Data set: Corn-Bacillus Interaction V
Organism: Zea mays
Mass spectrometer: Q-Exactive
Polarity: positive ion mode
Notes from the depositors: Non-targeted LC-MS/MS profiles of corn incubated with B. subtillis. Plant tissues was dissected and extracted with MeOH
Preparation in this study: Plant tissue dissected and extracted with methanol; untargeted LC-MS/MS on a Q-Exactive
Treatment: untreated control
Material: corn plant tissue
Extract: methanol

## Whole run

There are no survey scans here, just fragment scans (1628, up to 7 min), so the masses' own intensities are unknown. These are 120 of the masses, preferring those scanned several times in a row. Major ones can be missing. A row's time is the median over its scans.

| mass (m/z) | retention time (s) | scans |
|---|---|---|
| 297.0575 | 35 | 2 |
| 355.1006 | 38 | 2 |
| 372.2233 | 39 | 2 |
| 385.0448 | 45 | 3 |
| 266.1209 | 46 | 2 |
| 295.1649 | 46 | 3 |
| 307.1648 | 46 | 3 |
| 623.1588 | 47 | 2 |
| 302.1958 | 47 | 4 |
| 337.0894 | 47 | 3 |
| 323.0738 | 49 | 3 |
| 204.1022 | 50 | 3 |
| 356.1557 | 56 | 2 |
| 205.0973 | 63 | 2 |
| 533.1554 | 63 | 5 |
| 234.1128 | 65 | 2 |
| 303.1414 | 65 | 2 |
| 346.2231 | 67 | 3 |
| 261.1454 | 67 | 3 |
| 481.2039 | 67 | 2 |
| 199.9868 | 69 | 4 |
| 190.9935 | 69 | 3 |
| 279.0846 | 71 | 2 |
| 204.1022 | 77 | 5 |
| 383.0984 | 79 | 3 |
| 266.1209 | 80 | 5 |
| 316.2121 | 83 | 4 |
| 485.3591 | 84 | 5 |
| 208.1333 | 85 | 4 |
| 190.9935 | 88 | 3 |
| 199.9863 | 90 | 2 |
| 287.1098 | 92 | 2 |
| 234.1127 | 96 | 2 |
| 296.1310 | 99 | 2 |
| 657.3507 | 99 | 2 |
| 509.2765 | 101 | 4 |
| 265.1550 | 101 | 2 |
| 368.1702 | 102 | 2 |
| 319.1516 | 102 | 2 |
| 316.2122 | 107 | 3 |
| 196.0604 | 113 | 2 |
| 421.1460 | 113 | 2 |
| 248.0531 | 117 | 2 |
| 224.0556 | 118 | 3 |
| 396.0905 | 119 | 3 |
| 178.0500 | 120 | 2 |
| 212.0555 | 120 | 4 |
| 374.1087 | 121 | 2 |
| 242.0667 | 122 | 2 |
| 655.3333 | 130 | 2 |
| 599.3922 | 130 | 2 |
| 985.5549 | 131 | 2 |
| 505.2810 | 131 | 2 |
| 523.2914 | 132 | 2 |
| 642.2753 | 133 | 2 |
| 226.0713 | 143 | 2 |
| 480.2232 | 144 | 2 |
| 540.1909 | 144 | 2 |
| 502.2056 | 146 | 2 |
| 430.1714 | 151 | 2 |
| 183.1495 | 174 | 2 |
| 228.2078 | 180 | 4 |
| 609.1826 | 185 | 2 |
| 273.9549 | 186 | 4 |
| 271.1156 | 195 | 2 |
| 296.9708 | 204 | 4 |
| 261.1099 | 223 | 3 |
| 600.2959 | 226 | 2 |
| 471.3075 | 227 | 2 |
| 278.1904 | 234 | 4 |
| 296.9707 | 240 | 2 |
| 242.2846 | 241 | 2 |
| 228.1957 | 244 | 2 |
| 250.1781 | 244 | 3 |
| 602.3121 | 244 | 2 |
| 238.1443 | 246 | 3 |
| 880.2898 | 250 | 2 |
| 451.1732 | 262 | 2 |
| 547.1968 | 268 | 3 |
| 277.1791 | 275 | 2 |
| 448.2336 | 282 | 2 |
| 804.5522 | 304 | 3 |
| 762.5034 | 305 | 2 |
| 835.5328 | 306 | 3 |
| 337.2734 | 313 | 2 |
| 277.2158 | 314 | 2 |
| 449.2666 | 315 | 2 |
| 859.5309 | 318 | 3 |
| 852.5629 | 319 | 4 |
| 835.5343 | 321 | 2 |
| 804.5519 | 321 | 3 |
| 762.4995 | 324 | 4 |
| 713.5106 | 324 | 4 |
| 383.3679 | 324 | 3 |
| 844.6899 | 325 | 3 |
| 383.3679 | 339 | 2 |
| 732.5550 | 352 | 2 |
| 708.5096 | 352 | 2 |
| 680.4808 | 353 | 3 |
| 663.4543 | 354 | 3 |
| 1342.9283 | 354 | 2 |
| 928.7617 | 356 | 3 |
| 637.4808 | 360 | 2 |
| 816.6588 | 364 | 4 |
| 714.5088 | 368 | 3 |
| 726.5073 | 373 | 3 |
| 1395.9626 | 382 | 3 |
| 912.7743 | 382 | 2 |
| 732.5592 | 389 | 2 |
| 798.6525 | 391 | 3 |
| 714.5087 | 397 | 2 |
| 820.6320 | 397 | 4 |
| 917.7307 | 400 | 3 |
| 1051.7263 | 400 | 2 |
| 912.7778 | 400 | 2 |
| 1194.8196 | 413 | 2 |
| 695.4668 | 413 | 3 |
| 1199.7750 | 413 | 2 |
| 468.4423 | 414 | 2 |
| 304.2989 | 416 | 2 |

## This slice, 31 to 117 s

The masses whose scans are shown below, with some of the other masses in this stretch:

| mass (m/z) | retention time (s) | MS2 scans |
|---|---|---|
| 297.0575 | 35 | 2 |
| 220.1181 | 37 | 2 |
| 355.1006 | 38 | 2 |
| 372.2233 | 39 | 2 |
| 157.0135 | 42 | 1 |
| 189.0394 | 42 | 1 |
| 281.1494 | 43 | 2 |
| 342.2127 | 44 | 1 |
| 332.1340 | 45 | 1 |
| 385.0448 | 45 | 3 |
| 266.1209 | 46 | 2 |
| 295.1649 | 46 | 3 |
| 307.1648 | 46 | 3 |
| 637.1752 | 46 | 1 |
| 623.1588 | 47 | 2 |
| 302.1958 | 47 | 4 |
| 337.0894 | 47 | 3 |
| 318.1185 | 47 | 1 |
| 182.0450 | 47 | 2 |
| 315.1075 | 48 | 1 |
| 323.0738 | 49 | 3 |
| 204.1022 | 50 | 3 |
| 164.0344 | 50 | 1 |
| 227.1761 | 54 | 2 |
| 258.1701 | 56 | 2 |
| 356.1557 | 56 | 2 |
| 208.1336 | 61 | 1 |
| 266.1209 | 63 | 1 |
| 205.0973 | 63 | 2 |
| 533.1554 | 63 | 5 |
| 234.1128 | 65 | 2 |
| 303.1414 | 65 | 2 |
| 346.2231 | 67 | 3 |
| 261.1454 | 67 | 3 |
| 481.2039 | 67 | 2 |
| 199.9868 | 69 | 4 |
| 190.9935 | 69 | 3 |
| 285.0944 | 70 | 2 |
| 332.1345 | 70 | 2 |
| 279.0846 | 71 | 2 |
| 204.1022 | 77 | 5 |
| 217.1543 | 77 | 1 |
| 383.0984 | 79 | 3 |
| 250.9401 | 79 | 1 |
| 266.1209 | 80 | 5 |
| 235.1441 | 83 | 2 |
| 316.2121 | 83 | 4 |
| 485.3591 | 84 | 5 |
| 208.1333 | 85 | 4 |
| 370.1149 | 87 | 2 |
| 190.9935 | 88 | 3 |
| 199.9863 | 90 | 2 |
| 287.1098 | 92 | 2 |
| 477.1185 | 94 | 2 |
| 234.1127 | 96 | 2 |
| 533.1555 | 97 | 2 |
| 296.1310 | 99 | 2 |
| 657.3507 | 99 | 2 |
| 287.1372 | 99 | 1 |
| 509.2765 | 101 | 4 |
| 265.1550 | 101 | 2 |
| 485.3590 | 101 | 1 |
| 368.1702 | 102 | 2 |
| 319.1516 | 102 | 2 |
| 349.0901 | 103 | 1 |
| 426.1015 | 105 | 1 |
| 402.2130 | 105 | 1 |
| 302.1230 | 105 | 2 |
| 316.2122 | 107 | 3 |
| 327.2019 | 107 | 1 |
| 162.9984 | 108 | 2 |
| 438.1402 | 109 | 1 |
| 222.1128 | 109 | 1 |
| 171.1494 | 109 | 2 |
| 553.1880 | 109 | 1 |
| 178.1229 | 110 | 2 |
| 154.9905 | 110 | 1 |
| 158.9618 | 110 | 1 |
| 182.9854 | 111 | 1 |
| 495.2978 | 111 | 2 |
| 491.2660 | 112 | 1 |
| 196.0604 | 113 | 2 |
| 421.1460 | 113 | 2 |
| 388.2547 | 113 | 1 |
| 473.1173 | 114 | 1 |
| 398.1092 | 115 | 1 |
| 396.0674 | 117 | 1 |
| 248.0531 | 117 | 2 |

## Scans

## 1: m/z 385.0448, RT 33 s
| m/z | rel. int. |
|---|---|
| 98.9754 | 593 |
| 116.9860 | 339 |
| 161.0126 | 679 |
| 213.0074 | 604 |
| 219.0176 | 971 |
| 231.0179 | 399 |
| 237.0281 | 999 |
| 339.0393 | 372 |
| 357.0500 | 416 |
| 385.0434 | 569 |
Likely metal adduct ion.

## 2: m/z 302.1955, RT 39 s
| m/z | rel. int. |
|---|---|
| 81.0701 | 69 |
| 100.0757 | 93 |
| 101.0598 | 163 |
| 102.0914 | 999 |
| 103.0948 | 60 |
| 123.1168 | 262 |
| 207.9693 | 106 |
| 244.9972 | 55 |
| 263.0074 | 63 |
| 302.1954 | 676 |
[M+H]+ of C15H27NO5; best candidate, uncertain: CC1(C)CC(OC(=O)CCC(=O)O)CC(C)(C)N1CCO. A better scan would help confirm this.
Possible structures for C15H27NO5 [M+H]+ (probability):
CC1(C)CC(OC(=O)CCC(=O)O)CC(C)(C)N1CCO: 0.51
CC1(C)CC(O)CC(C)(C)N1CCOC(=O)CCC(=O)O: 0.04
CCON1C(C)(C)CC(OC(=O)CCC(=O)O)CC1(C)C: 0.03
CC(O)N1C(C)(C)CC(OC(=O)CCC(=O)O)CC1(C)C: 0.03
not listed: 0.39
Peak formulas, by exact mass:
302.1954 C15H28NO5+ (precursor)
123.1168 C9H15+
102.0914 C5H12NO+
101.0598 C5H9O2+
100.0757 C5H10NO+
81.0701 C6H9+

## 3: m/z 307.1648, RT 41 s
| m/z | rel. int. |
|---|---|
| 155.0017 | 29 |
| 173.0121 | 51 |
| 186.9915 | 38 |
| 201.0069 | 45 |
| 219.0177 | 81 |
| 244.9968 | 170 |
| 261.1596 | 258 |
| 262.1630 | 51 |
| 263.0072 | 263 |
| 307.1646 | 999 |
Probably not a sample metabolite as such: calcium adduct ion, CaC10H27N4O4+.

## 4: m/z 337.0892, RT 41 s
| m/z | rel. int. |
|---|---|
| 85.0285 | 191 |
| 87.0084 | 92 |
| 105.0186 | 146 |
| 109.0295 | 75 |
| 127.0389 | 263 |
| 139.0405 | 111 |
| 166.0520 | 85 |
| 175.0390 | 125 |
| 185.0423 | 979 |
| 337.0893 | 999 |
C14H18NaO8+; most likely C14H18O8 as [M+Na]+. No structure assigned.
Peak formulas, by exact mass:
337.0893 C14H18NaO8+ (precursor)
185.0423 C6H10NaO5+
175.0390 C10H7O3+
127.0389 C6H7O3+
105.0186 C3H5O4+
87.0084 C3H3O3+
85.0285 C4H5O2+

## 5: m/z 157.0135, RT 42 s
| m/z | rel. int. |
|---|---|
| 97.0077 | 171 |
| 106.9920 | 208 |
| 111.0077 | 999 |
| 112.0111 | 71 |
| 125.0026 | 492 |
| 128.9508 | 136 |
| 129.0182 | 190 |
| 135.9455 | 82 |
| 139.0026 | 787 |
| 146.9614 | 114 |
Ion formula C6H5O5+; adduct and structure open.
Peak formulas, by exact mass:
129.0182 C5H5O4+ (CO lost)
111.0077 C5H3O3+ (CH2O2 lost)

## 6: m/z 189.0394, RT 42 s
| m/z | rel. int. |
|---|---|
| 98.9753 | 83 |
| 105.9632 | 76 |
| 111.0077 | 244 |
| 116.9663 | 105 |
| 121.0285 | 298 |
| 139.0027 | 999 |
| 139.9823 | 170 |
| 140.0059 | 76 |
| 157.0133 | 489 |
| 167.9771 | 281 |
C7H9O6+; most likely C7H8O6 as [M+H]+. No structure assigned.
Peak formulas, by exact mass:
157.0133 C6H5O5+ (CH4O lost)
111.0077 C5H3O3+ (C2H6O3 lost)

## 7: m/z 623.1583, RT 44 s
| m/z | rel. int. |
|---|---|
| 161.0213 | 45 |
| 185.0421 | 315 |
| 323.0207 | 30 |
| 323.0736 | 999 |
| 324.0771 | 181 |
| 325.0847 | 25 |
Ion formula C26H32NaO16+; adduct and structure open.
Peak formulas, by exact mass:
323.0736 C13H16NaO8+
185.0421 C6H10NaO5+
161.0213 C7H6NaO3+

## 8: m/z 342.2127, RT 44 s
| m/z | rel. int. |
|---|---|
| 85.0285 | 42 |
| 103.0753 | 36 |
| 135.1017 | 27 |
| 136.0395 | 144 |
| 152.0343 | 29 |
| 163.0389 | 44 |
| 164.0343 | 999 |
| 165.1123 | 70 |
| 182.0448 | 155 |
Ion formula probably C14H32NO8+. This spectrum alone may not be enough to confirm it.

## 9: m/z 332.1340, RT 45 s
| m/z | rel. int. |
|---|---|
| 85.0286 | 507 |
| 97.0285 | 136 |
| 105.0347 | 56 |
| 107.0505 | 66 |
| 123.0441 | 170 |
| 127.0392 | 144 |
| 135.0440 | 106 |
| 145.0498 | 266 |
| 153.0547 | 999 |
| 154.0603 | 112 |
Comes out with scan 4, and the two masses fit one molecule, C14H18O8, as [M+Na]+ there and [M+NH4]+ here. So this ion is probably C14H22NO8+.
Peak formulas, by exact mass:
153.0547 C8H9O3+
145.0498 C6H9O4+
135.0440 C8H7O2+
127.0392 C6H7O3+
123.0441 C7H7O2+
97.0285 C5H5O2+
85.0286 C4H5O2+

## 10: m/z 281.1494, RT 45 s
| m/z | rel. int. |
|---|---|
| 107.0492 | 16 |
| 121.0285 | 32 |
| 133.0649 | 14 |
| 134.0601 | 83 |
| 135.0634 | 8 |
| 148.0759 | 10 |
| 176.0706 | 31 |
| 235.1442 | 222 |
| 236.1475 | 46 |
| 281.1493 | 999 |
Ion formula probably C14H21N2O4+.
Possible structures for C14H20N2O4 [M+H]+ (probability):
CCC(C)C(N=Cc1c(CO)cnc(C)c1O)C(=O)O: 0.17
Val-Tyr, CC(C)C(N)C(=O)NC(Cc1ccc(O)cc1)C(=O)O: 0.03
not listed: 0.80
Peak formulas, by exact mass:
281.1493 C14H21N2O4+ (precursor)
235.1442 C13H19N2O2+ (CH2O2 lost)
176.0706 C10H10NO2+
148.0759 C9H10NO+
134.0601 C8H8NO+
133.0649 C9H9O+
121.0285 C7H5O2+
107.0492 C7H7O+

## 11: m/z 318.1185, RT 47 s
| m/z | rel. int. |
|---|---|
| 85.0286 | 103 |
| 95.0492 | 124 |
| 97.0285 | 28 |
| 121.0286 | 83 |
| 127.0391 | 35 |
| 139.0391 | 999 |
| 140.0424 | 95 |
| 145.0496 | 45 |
Tentatively Benzoic acid + 1O, O-Hex, O=C(O)c1ccc(OC2OC(CO)C(O)C(O)C2O)cc1 or a related isomer (C13H16O8, [M+NH4]+). Likely class: Organooxygen compounds.
Possible structures for C13H16O8 [M+NH4]+ (probability):
Benzoic acid + 1O, O-Hex, O=C(O)c1ccc(OC2OC(CO)C(O)C(O)C2O)cc1: 0.14
glucosyl salicylate, O=C(OC1OC(CO)C(O)C(O)C1O)c1ccccc1O: 0.04
1-(4-Hydroxybenzoyl)glucose, O=C(OC1OC(CO)C(O)C(O)C1O)c1ccc(O)cc1: 0.04
not listed: 0.78
Peak formulas, by exact mass:
145.0496 C6H9O4+
139.0391 C7H7O3+
121.0286 C7H5O2+
95.0492 C6H7O+
85.0286 C4H5O2+

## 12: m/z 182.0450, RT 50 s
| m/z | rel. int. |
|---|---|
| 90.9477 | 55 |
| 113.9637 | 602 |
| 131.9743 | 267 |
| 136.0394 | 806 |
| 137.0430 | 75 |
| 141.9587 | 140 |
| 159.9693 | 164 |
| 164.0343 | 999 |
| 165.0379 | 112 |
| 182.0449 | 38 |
Likely DIBOA, O=C1C(O)Oc2ccccc2N1O or a close isomer (C8H7NO4, [M+H]+).
Possible structures for C8H7NO4 [M+H]+ (probability):
DIBOA, O=C1C(O)Oc2ccccc2N1O: 0.47
O=C1Nc2ccc(O)cc2OC1O: 0.04
not listed: 0.49
Peak formulas, by exact mass:
182.0449 C8H8NO4+ (precursor)
164.0343 C8H6NO3+ (H2O lost)
136.0394 C7H6NO2+ (CH2O2 lost)

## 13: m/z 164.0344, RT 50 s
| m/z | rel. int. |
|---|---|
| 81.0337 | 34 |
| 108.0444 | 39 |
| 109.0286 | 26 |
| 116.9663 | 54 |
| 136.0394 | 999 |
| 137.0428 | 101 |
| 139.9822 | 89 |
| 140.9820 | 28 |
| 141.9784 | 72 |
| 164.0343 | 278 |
Elutes with scan 12, and together they fit one molecule, C8H7NO4, as [M+H]+ there and [M+H-H2O]+ here. That would make the ion C8H6NO3+.
Possible structures for C8H5NO3 [M+H]+ (probability):
6-hydroxy-1,3-benzoxazole-2-carbaldehyde, O=Cc1nc2ccc(O)cc2o1: 0.24
5-hydroxy-1,3-benzoxazole-2-carbaldehyde, O=Cc1nc2cc(O)ccc2o1: 0.12
not listed: 0.64
Peak formulas, by exact mass:
164.0343 C8H6NO3+ (precursor)
136.0394 C7H6NO2+ (CO lost)

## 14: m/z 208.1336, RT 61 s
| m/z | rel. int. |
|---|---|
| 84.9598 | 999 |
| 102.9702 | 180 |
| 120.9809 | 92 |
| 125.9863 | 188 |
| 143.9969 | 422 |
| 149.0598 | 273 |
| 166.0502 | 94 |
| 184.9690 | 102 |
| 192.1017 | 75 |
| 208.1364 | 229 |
Ion formula probably C12H18NO2+. Much of the strong signal is not assigned to this ion.

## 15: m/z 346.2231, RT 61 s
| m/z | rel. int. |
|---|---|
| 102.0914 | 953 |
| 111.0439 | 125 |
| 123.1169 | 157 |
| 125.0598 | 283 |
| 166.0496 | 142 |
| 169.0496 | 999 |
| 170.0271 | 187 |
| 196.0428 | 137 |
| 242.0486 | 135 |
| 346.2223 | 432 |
Ion formula probably C17H32NO6+.
Peak formulas, by exact mass:
346.2223 C17H32NO6+ (precursor)
169.0496 C8H9O4+
166.0496 C8H8NO3+
125.0598 C7H9O2+
123.1169 C9H15+
111.0439 C6H7O2+
102.0914 C5H12NO+

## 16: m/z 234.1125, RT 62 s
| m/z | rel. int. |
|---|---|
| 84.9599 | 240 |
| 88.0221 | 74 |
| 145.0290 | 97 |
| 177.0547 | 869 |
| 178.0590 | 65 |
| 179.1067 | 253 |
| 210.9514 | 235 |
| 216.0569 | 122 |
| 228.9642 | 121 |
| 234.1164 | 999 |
Ranked ion formulas (unconfirmed): C13H16NO3+, score 0.28.

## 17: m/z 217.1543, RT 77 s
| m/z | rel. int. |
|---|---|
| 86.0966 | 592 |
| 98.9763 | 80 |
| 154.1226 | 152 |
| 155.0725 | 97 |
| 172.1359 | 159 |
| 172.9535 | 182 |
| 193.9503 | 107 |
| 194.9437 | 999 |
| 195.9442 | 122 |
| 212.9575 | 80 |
C10H21N2O3+; most likely C10H20N2O3 as [M+H]+. No structure assigned. Much of the strong signal is not assigned to this ion.

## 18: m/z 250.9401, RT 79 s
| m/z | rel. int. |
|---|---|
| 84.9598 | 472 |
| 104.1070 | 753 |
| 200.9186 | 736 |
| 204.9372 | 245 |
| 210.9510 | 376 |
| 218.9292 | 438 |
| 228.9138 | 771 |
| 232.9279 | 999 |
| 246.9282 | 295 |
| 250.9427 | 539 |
Likely inorganic or metal-containing ion.

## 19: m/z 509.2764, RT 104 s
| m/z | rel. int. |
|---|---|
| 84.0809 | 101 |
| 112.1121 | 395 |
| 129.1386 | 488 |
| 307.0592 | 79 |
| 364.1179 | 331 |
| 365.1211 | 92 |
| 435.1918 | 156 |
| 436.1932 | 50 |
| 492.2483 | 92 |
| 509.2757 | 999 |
C28H37N4O5+; most likely C28H36N4O5 as [M+H]+. No structure assigned.
Peak formulas, by exact mass:
509.2757 C28H37N4O5+ (precursor)
492.2483 C28H34N3O5+ (NH3 lost)
435.1918 C25H27N2O5+ (C3H10N2 lost)
364.1179 C21H18NO5+
307.0592 C18H11O5+
129.1386 C7H17N2+
112.1121 C7H14N+
84.0809 C5H10N+

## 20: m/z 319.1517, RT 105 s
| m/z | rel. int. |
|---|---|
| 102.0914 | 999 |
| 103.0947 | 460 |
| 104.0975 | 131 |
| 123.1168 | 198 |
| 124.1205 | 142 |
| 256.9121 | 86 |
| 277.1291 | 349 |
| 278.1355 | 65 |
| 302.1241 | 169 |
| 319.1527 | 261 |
Ion formula probably C14H19N6O3+. A better scan would help confirm this.
Peak formulas, by exact mass:
319.1527 C14H19N6O3+ (precursor)
302.1241 C14H16N5O3+ (NH3 lost)
277.1291 C13H17N4O3+ (CH2N2 lost)
123.1168 C9H15+
102.0914 C5H12NO+

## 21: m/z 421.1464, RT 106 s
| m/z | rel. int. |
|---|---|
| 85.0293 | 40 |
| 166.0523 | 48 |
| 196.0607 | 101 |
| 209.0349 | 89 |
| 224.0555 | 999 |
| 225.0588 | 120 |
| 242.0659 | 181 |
C16H25N2O11+; most likely C16H21NO11 as [M+NH4]+. No structure assigned.
Peak formulas, by exact mass:
242.0659 C10H12NO6+
224.0555 C10H10NO5+
196.0607 C9H10NO4+
85.0293 C4H5O2+

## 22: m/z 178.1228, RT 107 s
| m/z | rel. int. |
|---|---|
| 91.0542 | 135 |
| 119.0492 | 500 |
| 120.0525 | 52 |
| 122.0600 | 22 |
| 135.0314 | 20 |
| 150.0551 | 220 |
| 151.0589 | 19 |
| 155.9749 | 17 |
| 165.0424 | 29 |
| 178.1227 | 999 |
Ion formula C11H16NO+; adduct and structure open.
Peak formulas, by exact mass:
178.1227 C11H16NO+ (precursor)
122.0600 C7H8NO+ (C4H8 lost)
119.0492 C8H7O+ (C3H9N lost)
91.0542 C7H7+ (C4H9NO lost)

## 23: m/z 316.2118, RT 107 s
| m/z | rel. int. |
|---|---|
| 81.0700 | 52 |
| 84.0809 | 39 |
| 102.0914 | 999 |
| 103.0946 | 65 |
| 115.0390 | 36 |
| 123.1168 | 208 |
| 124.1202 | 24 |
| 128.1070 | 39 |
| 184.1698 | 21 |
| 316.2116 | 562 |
C16H30NO5+; most likely C16H29NO5 as [M+H]+. No structure assigned.
Possible structures for C16H29NO5 [M+H]+ (probability):
COC(=O)CCC(=O)OCCN1C(C)(C)CC(O)CC1(C)C: 0.11
CC1(C)CC(OC(=O)CCCC(=O)O)CC(C)(C)N1CCO (in silico): 0.03
COC(=O)CCC(=O)OC1CC(C)(C)N(CCO)C(C)(C)C1 (in silico): 0.03
not listed: 0.83
Peak formulas, by exact mass:
316.2116 C16H30NO5+ (precursor)
123.1168 C9H15+
102.0914 C5H12NO+
81.0700 C6H9+

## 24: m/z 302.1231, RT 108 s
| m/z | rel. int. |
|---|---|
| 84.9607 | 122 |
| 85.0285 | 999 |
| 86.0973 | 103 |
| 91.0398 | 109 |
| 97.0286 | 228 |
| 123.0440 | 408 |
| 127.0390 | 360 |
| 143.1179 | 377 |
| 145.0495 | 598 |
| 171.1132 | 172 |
Tentatively Benzoyl-beta-D-glucoside, O=C(OC1OC(CO)C(O)C(O)C1O)c1ccccc1 or a related isomer (C13H16O7, [M+NH4]+). Likely class: Organooxygen compounds.
Peak formulas, by exact mass:
145.0495 C6H9O4+
127.0390 C6H7O3+
123.0440 C7H7O2+
97.0286 C5H5O2+
91.0398 C3H7O3+
85.0285 C4H5O2+

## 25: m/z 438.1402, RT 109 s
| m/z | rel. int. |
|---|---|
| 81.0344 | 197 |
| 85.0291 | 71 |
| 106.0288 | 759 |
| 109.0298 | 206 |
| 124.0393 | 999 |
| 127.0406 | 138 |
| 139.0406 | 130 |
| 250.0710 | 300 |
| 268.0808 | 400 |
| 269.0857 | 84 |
C20H24NO10+; most likely C20H23NO10 as [M+H]+. No structure assigned.
Peak formulas, by exact mass:
268.0808 C12H14NO6+
250.0710 C12H12NO5+
124.0393 C6H6NO2+
106.0288 C6H4NO+
85.0291 C4H5O2+
81.0344 C5H5O+

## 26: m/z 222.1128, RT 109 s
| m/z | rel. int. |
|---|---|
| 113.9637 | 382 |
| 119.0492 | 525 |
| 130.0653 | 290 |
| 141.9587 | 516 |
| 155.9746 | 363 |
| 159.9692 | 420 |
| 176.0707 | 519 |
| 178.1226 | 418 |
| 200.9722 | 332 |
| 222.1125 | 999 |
Ion formula C12H16NO3+; adduct and structure open.

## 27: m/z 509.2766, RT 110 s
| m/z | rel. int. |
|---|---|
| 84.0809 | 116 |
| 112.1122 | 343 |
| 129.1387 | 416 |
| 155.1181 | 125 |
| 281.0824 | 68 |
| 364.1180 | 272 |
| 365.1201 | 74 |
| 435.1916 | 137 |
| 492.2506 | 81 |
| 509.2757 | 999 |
C28H37N4O5+; most likely C28H36N4O5 as [M+H]+. No structure assigned.
Peak formulas, by exact mass:
509.2757 C28H37N4O5+ (precursor)
492.2506 C28H34N3O5+ (NH3 lost)
435.1916 C25H27N2O5+ (C3H10N2 lost)
364.1180 C21H18NO5+
281.0824 C17H13O4+
155.1181 C8H15N2O+
129.1387 C7H17N2+
112.1122 C7H14N+
84.0809 C5H10N+

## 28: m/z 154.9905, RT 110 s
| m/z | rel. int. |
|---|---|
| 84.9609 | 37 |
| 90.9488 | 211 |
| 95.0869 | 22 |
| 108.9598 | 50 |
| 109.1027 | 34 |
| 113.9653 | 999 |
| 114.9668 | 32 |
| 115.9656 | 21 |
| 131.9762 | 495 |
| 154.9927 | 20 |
Likely inorganic or metal-containing ion.

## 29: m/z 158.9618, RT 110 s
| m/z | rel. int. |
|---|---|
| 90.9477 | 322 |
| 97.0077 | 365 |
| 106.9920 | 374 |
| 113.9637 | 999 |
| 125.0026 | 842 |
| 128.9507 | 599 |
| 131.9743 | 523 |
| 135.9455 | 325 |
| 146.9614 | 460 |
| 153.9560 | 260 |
Likely salt cluster ion.

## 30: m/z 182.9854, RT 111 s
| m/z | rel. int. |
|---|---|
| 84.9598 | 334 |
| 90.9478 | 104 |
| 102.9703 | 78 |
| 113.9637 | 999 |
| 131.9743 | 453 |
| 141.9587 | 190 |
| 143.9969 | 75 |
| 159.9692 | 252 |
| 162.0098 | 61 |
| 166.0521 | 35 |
Likely inorganic or metal-containing ion.

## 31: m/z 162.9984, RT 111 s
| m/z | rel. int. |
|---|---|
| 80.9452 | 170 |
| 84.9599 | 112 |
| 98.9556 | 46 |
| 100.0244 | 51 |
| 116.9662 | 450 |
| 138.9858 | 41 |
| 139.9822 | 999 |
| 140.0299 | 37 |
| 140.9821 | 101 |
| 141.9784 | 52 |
Likely inorganic or metal-containing ion.

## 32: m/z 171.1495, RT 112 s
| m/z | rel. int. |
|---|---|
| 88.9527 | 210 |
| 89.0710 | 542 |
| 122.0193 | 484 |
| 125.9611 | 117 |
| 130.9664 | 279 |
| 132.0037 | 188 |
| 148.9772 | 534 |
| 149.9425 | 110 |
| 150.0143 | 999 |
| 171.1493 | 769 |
Ion formula probably C9H19N2O+. This spectrum alone may not be enough to confirm it. Much of the strong signal is not assigned to this ion.

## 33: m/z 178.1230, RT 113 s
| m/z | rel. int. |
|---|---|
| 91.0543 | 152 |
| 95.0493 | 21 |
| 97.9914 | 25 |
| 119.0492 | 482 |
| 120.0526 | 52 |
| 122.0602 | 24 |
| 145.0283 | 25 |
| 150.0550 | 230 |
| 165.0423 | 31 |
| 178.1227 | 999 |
Ion formula C11H16NO+; adduct and structure open.
Peak formulas, by exact mass:
178.1227 C11H16NO+ (precursor)
122.0602 C7H8NO+ (C4H8 lost)
119.0492 C8H7O+ (C3H9N lost)
95.0493 C6H7O+ (C5H9N lost)
91.0543 C7H7+ (C4H9NO lost)

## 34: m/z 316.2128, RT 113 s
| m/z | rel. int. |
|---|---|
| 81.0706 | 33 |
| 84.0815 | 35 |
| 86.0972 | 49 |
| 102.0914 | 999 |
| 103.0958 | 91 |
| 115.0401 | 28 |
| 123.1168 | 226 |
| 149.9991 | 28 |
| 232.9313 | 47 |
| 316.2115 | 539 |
C16H30NO5+; most likely C16H29NO5 as [M+H]+. No structure assigned.
Possible structures for C16H29NO5 [M+H]+ (probability):
COC(=O)CCC(=O)OCCN1C(C)(C)CC(O)CC1(C)C: 0.11
CC1(C)CC(OC(=O)CCCC(=O)O)CC(C)(C)N1CCO (in silico): 0.03
COC(=O)CCC(=O)OC1CC(C)(C)N(CCO)C(C)(C)C1 (in silico): 0.03
not listed: 0.83
Peak formulas, by exact mass:
316.2115 C16H30NO5+ (precursor)
123.1168 C9H15+
102.0914 C5H12NO+
86.0972 C5H12N+

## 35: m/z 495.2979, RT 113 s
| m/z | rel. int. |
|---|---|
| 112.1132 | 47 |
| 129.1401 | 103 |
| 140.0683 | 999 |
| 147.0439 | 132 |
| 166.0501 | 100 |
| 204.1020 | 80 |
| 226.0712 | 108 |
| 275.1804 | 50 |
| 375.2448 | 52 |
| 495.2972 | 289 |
Ion formula probably C28H39N4O4+. A better scan would help confirm this.

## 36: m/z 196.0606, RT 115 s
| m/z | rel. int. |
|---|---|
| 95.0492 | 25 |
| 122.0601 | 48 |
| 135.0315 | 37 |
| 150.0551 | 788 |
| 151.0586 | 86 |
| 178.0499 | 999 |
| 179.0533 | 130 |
Ion formula C9H10NO4+; adduct and structure open.
Peak formulas, by exact mass:
178.0499 C9H8NO3+ (H2O lost)
150.0551 C8H8NO2+ (CH2O2 lost)
122.0601 C7H8NO+ (C2H2O3 lost)

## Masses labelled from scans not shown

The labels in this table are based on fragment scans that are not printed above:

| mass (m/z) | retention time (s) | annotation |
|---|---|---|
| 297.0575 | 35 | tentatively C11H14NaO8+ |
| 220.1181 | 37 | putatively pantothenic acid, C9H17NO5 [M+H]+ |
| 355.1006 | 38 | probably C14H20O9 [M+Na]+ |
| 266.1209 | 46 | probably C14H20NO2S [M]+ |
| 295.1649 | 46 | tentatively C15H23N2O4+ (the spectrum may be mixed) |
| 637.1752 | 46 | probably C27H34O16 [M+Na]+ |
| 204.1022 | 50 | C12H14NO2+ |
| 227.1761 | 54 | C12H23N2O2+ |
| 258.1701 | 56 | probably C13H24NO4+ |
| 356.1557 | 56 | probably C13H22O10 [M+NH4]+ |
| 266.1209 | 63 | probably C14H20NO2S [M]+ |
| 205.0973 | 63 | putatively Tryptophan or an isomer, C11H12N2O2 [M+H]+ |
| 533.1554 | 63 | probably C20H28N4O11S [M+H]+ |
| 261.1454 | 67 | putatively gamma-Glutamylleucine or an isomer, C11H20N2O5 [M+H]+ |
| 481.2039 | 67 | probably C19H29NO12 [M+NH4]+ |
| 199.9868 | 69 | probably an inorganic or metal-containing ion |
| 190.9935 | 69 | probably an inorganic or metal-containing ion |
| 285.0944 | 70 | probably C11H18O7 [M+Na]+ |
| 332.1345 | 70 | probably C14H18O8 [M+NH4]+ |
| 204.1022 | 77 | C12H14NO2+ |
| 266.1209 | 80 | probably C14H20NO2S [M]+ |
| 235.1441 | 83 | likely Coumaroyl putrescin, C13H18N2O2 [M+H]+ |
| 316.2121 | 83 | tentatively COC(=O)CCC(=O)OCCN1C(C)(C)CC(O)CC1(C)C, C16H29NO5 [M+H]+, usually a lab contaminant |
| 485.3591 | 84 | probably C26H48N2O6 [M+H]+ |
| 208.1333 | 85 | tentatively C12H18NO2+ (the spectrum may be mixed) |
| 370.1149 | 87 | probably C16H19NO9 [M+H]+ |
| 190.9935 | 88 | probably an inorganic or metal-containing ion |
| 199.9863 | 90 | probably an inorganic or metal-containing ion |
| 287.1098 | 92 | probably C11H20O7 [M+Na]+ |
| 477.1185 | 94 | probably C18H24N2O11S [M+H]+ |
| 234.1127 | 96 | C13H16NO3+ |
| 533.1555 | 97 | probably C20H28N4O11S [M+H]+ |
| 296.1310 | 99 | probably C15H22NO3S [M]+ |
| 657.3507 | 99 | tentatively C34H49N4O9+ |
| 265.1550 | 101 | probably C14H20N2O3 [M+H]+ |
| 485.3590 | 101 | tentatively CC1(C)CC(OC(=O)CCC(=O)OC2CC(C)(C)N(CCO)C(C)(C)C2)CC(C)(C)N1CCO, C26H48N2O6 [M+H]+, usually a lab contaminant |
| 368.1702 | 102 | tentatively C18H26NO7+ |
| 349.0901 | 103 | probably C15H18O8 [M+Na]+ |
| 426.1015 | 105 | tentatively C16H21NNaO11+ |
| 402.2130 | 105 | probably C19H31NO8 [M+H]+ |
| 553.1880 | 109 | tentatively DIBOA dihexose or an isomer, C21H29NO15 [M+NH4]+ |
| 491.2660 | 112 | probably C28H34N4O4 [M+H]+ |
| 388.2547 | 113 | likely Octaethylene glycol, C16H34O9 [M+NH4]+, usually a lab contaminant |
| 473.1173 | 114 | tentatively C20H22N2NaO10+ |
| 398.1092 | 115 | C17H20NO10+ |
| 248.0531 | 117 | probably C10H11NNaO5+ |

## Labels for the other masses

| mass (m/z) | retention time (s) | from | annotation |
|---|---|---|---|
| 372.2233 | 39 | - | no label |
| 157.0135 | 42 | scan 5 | C6H5O5+ |
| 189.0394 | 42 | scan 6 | probably C7H8O6 [M+H]+ |
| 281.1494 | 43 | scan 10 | tentatively C14H21N2O4+ |
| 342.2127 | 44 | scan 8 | tentatively C14H32NO8+ |
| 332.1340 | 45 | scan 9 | probably C14H18O8 [M+NH4]+ |
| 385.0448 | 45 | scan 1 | probably a metal adduct ion |
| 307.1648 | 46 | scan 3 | probably a calcium adduct ion |
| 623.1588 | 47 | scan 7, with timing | probably [2M+Na]+ of the molecule that gives 318.1185 (tentatively Benzoic acid + 1O, O-Hex or an isomer) |
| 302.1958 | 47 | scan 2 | tentatively CC1(C)CC(OC(=O)CCC(=O)O)CC(C)(C)N1CCO, C15H27NO5 [M+H]+, usually a lab contaminant |
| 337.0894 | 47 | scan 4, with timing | probably [M+Na]+ of the molecule that gives 332.1340 (C14H18O8) |
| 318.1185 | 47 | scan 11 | tentatively Benzoic acid + 1O, O-Hex or an isomer, C13H16O8 [M+NH4]+ |
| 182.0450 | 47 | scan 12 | likely DIBOA or an isomer, C8H7NO4 [M+H]+ |
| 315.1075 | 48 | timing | probably [M+H]+ of the molecule that gives 332.1340 (C14H18O8) |
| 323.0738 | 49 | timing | probably [M+Na]+ of the molecule that gives 318.1185 (tentatively Benzoic acid + 1O, O-Hex or an isomer) |
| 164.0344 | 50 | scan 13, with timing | probably [M+H-H2O]+ of the molecule that gives 182.0450 (likely DIBOA or an isomer) |
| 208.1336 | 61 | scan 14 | tentatively C12H18NO2+ (the spectrum may be mixed) |
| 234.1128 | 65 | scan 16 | no label |
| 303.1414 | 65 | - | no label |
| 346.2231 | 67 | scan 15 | tentatively C17H32NO6+ |
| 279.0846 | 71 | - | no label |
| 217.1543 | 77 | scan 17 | probably C10H20N2O3 [M+H]+ (the spectrum may be mixed) |
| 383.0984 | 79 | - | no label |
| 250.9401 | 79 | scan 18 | probably an inorganic or metal-containing ion |
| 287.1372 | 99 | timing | probably [M+Na]+ of the molecule that gives 265.1550 (C14H20N2O3) |
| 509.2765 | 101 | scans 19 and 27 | probably C28H36N4O5 [M+H]+ |
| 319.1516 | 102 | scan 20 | tentatively C14H19N6O3+ |
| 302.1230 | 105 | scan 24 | tentatively Benzoyl-beta-D-glucoside or an isomer, C13H16O7 [M+NH4]+ |
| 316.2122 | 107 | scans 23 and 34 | probably C16H29NO5 [M+H]+ |
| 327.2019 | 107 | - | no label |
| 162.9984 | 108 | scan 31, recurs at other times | probably an inorganic or metal-containing ion (perhaps background, or a peak's tail) |
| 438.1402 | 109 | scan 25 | probably C20H23NO10 [M+H]+ |
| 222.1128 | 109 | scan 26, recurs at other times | probably C12H16NO3+ (perhaps background, or a peak's tail) |
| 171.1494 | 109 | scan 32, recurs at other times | tentatively C9H19N2O+ (the spectrum may be mixed) (perhaps background, or a peak's tail) |
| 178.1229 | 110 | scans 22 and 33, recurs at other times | C11H16NO+ (perhaps background, or a peak's tail) |
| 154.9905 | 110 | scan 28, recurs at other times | probably an inorganic or metal-containing ion (perhaps background, or a peak's tail) |
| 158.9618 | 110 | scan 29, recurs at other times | probably a salt cluster ion (perhaps background, or a peak's tail) |
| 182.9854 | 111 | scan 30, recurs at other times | probably an inorganic or metal-containing ion (perhaps background, or a peak's tail) |
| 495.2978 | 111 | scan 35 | tentatively C28H39N4O4+ |
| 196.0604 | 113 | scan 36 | C9H10NO4+ |
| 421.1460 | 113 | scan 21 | probably C16H21NO11 [M+NH4]+ |
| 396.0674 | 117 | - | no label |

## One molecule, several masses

- At 45 s, 3 masses probably come from one molecule, C14H18O8: 332.1340 [M+NH4]+, 315.1075 [M+H]+ and 337.0894 [M+Na]+.
- At 47 s, 3 masses probably come from one molecule, tentatively Benzoic acid + 1O, O-Hex or an isomer (C13H16O8): 318.1185 [M+NH4]+, 323.0738 [M+Na]+ and 623.1588 [2M+Na]+.
- At 47 s, 2 masses probably come from one molecule, likely DIBOA or an isomer (C8H7NO4): 182.0450 [M+H]+ and 164.0344 [M+H-H2O]+.
- At 101 s, 2 masses probably come from one molecule, C14H20N2O3: 265.1550 [M+H]+ and 287.1372 [M+Na]+.